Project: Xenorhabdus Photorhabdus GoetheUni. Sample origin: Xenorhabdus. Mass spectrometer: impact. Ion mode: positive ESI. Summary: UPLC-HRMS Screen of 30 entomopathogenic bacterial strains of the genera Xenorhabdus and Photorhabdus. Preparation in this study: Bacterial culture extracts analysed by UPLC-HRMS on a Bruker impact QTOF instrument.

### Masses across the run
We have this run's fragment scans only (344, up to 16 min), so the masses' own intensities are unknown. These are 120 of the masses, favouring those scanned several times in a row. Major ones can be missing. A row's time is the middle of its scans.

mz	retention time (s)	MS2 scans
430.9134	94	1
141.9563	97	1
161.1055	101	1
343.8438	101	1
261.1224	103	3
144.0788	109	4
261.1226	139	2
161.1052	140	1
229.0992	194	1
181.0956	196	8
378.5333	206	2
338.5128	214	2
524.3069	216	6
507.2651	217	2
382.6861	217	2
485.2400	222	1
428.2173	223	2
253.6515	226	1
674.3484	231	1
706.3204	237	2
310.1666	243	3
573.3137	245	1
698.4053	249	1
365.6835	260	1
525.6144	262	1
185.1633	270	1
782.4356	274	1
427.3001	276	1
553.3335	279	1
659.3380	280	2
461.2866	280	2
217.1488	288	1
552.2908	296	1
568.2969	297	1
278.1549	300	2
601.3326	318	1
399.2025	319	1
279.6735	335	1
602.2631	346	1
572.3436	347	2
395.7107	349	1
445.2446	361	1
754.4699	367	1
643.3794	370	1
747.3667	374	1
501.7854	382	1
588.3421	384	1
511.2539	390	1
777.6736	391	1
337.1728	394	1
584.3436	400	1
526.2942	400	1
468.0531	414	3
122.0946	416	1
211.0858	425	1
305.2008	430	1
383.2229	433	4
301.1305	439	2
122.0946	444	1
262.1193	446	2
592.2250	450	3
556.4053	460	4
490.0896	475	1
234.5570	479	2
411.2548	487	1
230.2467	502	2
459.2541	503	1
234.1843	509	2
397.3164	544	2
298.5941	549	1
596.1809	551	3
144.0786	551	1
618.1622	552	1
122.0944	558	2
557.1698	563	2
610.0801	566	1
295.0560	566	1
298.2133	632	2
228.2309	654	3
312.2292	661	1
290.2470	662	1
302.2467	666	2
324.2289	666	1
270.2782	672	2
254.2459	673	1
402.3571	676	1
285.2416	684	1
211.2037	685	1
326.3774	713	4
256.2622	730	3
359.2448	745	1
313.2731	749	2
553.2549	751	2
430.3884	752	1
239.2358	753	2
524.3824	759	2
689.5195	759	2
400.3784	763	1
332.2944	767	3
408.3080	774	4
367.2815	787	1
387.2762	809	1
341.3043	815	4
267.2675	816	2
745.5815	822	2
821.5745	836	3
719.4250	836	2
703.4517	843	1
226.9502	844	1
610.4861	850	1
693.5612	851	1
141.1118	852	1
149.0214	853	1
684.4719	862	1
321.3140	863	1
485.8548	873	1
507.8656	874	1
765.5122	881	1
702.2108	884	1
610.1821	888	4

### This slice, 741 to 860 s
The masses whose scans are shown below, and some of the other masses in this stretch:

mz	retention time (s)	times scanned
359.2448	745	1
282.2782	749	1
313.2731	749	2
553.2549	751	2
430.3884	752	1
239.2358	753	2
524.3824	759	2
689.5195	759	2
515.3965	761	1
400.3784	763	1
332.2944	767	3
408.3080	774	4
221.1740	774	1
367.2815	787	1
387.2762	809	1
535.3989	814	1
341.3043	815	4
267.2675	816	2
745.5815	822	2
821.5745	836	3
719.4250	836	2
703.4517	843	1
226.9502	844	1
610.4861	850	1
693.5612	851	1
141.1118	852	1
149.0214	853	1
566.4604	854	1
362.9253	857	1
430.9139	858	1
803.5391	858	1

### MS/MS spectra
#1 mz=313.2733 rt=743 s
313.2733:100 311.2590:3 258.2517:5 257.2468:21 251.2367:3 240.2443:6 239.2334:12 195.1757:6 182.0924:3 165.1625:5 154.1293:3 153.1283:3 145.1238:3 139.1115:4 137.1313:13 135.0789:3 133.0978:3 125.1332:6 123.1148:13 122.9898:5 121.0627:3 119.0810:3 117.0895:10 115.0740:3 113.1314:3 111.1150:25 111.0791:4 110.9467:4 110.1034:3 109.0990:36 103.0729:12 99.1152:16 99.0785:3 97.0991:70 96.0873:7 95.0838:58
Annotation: Likely the lipid MG 16:0 (C19H38O4, [M+H-H2O]+). (p = 0.71).
Peaks:
- 313.2733 = C19H37O3+ precursor
- 257.2468 = C16H33O2+ (loss of C3H4O)
- 251.2367 = C17H31O+ (loss of C2H6O2)
- 239.2334 = C16H31O+ (loss of C3H6O2)
- 165.1625 = C12H21+
- 139.1115 = C9H15O+
- 137.1313 = C10H17+
- 135.0789 = C9H11O+
- 123.1148 = C9H15+
- 121.0627 = C8H9O+
- 117.0895 = C6H13O2+
- 115.0740 = C6H11O2+
- 113.1314 = C8H17+
- 111.1150 = C8H15+
- 111.0791 = C7H11O+
- 109.0990 = C8H13+
- 103.0729 = C5H11O2+
- 99.1152 = C7H15+
- 99.0785 = C6H11O+
- 97.0991 = C7H13+
- 95.0838 = C7H11+

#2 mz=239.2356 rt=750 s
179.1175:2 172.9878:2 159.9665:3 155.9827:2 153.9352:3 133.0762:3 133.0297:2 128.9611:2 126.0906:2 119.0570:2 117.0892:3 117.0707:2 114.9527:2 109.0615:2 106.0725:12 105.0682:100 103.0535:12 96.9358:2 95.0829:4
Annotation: Ion formula probably C16H31O+. This scan alone may not settle the call. Much of the strong signal is not assigned to this ion.

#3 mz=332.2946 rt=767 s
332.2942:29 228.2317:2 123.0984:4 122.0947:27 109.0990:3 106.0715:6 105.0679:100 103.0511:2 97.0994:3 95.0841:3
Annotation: C22H38NO+; most likely C22H37NO as [M+H]+. No structure assigned. (p = 0.97).
Peaks:
- 332.2942 = C22H38NO+ precursor
- 122.0947 = C8H12N+
- 105.0679 = C8H9+

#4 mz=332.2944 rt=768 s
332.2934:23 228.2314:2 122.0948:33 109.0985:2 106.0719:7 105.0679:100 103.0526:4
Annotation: C22H38NO+; most likely C22H37NO as [M+H]+. No structure assigned. (p = 0.98).
Peaks:
- 332.2934 = C22H38NO+ precursor
- 122.0948 = C8H12N+
- 105.0679 = C8H9+
- 103.0526 = C8H7+

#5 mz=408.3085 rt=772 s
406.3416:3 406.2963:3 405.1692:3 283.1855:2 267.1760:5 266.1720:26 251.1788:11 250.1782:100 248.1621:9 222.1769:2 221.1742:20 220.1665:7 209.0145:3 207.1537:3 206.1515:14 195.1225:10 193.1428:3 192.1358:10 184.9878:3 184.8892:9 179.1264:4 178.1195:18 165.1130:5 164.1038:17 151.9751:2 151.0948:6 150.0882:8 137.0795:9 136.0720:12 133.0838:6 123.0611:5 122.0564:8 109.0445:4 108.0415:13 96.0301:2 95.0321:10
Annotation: Tentative formulas, best first: C24H42NO4+ 0.75. Assuming C24H42NO4+: fragment formulas: 266.1720 C15H24NO3+, 250.1782 C15H24NO2+, 248.1621 C15H22NO2+, 221.1742 C11H25O4+, 220.1665 C14H22NO+, 206.1515 C13H20NO+, 192.1358 C12H18NO+, 178.1195 C11H16NO+, 164.1038 C10H14NO+, 151.0948 C6H15O4+, 150.0882 C9H12NO+, 137.0795 C5H13O4+, 95.0321 C2H7O4+. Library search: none.

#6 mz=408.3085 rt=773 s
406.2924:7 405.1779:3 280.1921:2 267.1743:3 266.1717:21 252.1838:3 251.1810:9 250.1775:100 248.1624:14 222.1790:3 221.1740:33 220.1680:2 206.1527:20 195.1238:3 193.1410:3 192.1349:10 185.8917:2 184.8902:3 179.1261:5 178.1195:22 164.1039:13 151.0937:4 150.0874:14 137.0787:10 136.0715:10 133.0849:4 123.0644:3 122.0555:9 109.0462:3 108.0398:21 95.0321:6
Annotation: Tentative formulas, best first: C24H42NO4+ 0.86. Assuming C24H42NO4+: assigned product ions: 266.1717 C15H24NO3+, 250.1775 C15H24NO2+, 248.1624 C15H22NO2+, 221.1740 C11H25O4+, 206.1527 C13H20NO+, 192.1349 C12H18NO+, 179.1261 C8H19O4+, 178.1195 C11H16NO+, 164.1039 C10H14NO+, 137.0787 C5H13O4+, 95.0321 C2H7O4+. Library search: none.

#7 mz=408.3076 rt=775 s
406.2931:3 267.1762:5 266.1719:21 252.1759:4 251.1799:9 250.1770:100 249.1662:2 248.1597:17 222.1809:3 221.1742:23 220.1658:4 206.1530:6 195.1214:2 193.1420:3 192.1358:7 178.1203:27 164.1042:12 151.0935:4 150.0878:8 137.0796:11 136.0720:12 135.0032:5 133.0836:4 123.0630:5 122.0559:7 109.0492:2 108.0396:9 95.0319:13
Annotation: Tentative formulas, best first: C24H42NO4+ 0.63. Assuming C24H42NO4+: fragment formulas: 266.1719 C15H24NO3+, 250.1770 C15H24NO2+, 248.1597 C15H22NO2+, 221.1742 C11H25O4+, 220.1658 C14H22NO+, 206.1530 C13H20NO+, 192.1358 C12H18NO+, 178.1203 C11H16NO+, 164.1042 C10H14NO+, 137.0796 C5H13O4+, 123.0630 C4H11O4+, 95.0319 C2H7O4+. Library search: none.

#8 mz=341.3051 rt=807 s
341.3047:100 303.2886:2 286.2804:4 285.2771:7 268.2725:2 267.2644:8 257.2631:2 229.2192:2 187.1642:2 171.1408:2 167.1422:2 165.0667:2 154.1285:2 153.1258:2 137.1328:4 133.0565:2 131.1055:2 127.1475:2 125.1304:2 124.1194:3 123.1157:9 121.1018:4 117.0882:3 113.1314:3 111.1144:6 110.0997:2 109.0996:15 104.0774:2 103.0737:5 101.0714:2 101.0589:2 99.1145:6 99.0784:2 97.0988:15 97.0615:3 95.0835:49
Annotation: Likely the lipid MG 18:0 (C21H42O4, [M+H-H2O]+). (p = 0.80).
Peaks:
- 341.3047 = C21H41O3+ precursor
- 285.2771 = C18H37O2+ (loss of C3H4O)
- 267.2644 = C18H35O+ (loss of C3H6O2)
- 137.1328 = C10H17+
- 127.1475 = C9H19+
- 125.1304 = C9H17+
- 123.1157 = C9H15+
- 121.1018 = C9H13+
- 117.0882 = C6H13O2+
- 113.1314 = C8H17+
- 111.1144 = C8H15+
- 109.0996 = C8H13+
- 103.0737 = C5H11O2+
- 99.1145 = C7H15+
- 97.0988 = C7H13+
- 95.0835 = C7H11+

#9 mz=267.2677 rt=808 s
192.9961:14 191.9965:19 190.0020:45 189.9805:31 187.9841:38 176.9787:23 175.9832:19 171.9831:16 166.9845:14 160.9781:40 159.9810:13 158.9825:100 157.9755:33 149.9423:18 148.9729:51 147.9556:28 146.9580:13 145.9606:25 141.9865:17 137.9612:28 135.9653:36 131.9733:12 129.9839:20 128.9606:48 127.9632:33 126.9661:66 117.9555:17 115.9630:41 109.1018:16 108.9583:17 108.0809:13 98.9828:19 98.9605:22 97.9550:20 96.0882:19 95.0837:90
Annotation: Ion formula probably C18H35O+. This scan alone may not settle the call. Much of the strong signal is not assigned to this ion.

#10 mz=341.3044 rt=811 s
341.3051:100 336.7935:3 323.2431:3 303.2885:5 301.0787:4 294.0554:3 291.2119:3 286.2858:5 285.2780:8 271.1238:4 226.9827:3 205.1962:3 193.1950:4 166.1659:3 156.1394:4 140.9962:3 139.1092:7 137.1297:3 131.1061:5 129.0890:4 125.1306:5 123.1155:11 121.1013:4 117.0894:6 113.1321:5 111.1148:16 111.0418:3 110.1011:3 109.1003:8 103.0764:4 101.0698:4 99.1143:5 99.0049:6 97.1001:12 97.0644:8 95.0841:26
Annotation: Ion formula probably C21H41O3+. (p = 0.89).
Peaks:
- 341.3051 = C21H41O3+ precursor
- 303.2885 = C18H39O3+ (loss of C3H2)
- 285.2780 = C18H37O2+ (loss of C3H4O)
- 193.1950 = C14H25+
- 139.1092 = C9H15O+
- 137.1297 = C10H17+
- 131.1061 = C7H15O2+
- 129.0890 = C7H13O2+
- 125.1306 = C9H17+
- 123.1155 = C9H15+
- 121.1013 = C9H13+
- 117.0894 = C6H13O2+
- 113.1321 = C8H17+
- 111.1148 = C8H15+
- 111.0418 = C6H7O2+
- 109.1003 = C8H13+
- 99.1143 = C7H15+
- 97.1001 = C7H13+
- 97.0644 = C6H9O+
- 95.0841 = C7H11+
Candidates for C21H40O3 [M+H]+, with the chance of each:
- Glycidyl stearate, CCCCCCCCCCCCCCCCCC(=O)OCC1CO1 (14%)
- none of these (86%)

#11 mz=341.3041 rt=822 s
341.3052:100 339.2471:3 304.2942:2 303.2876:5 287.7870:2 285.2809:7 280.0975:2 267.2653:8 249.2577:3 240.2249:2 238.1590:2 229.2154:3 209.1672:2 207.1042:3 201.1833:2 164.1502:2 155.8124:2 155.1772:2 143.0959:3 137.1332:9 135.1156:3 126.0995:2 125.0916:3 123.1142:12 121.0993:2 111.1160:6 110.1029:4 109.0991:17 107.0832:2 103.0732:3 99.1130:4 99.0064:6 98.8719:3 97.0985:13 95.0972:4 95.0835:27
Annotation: Ion formula probably C21H41O3+. (p = 0.80).
Peaks:
- 341.3052 = C21H41O3+ precursor
- 303.2876 = C18H39O3+ (loss of C3H2)
- 267.2653 = C18H35O+ (loss of C3H6O2)
- 249.2577 = C18H33+ (loss of C3H8O3)
- 229.2154 = C14H29O2+
- 201.1833 = C12H25O2+
- 155.1772 = C11H23+
- 135.1156 = C10H15+
- 123.1142 = C9H15+
- 121.0993 = C9H13+
- 111.1160 = C8H15+
- 109.0991 = C8H13+
- 107.0832 = C8H11+
- 103.0732 = C5H11O2+
- 97.0985 = C7H13+
- 95.0835 = C7H11+

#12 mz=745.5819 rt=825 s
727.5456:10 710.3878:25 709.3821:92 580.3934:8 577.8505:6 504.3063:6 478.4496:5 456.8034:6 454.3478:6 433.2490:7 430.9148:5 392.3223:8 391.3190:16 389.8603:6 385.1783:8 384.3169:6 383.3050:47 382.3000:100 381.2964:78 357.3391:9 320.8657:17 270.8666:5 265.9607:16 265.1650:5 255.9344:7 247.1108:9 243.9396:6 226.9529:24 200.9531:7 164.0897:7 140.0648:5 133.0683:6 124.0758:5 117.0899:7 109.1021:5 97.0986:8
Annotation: Tentatively the lipid PE O-36:3 (C41H78NO7P, [M+NH4]+). (p = 0.56).
Peaks:
- 504.3063 = C25H47NO7P+
- 382.3000 = C19H45NO4P+
- 247.1108 = C18H15O+
- 164.0897 = C6H14NO4+
- 124.0758 = C7H10NO+
- 117.0899 = C6H13O2+
- 97.0986 = C7H13+

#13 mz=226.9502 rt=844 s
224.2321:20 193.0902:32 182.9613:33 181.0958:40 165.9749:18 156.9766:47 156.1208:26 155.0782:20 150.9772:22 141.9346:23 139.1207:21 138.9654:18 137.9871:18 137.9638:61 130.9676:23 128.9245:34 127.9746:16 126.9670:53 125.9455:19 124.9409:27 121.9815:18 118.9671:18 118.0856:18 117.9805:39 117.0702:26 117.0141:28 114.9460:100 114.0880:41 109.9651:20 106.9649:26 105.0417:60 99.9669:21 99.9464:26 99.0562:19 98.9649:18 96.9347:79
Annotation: Neutral losses: CO2 to 182.9613. Formula: undetermined. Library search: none.

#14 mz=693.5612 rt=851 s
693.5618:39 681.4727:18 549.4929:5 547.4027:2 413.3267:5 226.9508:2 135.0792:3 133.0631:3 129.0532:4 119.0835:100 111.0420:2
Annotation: Tentative formulas, best first: C42H77O7+ 0.29. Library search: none.

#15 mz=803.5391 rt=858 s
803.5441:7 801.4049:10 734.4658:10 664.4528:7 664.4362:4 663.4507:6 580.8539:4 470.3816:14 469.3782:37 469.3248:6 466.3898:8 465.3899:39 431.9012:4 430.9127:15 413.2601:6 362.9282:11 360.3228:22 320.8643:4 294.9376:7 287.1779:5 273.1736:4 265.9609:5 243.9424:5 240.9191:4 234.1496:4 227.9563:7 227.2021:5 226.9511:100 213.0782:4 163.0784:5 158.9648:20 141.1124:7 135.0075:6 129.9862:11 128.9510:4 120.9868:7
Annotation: Ion formula C48H76NaO8+; adduct and structure open. This scan alone may not settle the call. Much of the strong signal is not assigned to this ion.

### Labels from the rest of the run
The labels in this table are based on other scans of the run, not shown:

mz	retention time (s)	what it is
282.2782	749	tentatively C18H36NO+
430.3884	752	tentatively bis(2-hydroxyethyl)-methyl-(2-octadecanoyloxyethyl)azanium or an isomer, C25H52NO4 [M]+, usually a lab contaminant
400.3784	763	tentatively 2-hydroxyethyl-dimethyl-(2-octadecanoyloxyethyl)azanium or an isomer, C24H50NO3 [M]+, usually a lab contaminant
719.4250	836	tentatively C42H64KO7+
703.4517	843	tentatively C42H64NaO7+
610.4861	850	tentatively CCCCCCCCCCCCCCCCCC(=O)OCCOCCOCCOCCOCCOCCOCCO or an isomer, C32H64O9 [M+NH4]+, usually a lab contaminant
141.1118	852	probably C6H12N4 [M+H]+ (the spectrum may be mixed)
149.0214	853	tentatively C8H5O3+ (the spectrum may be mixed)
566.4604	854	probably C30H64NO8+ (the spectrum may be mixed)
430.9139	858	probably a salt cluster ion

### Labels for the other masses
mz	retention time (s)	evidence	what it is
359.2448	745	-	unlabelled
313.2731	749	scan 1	likely MG 16:0, C19H38O4 [M+H-H2O]+
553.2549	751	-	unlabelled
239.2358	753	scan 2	tentatively C16H31O+ (the spectrum may be mixed)
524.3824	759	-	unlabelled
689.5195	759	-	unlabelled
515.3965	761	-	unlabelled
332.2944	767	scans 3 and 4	probably C22H37NO [M+H]+
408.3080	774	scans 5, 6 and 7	unlabelled
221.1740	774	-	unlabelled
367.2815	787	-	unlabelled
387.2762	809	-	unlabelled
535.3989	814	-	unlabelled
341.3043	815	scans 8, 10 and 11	likely MG 18:0, C21H42O4 [M+H-H2O]+
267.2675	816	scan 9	tentatively C18H35O+ (the spectrum may be mixed)
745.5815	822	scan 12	tentatively PE O-36:3, C41H78NO7P [M+NH4]+
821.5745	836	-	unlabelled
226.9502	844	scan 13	unlabelled
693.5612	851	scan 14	unlabelled
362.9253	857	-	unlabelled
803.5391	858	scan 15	probably C48H76NaO8+ (the spectrum may be mixed)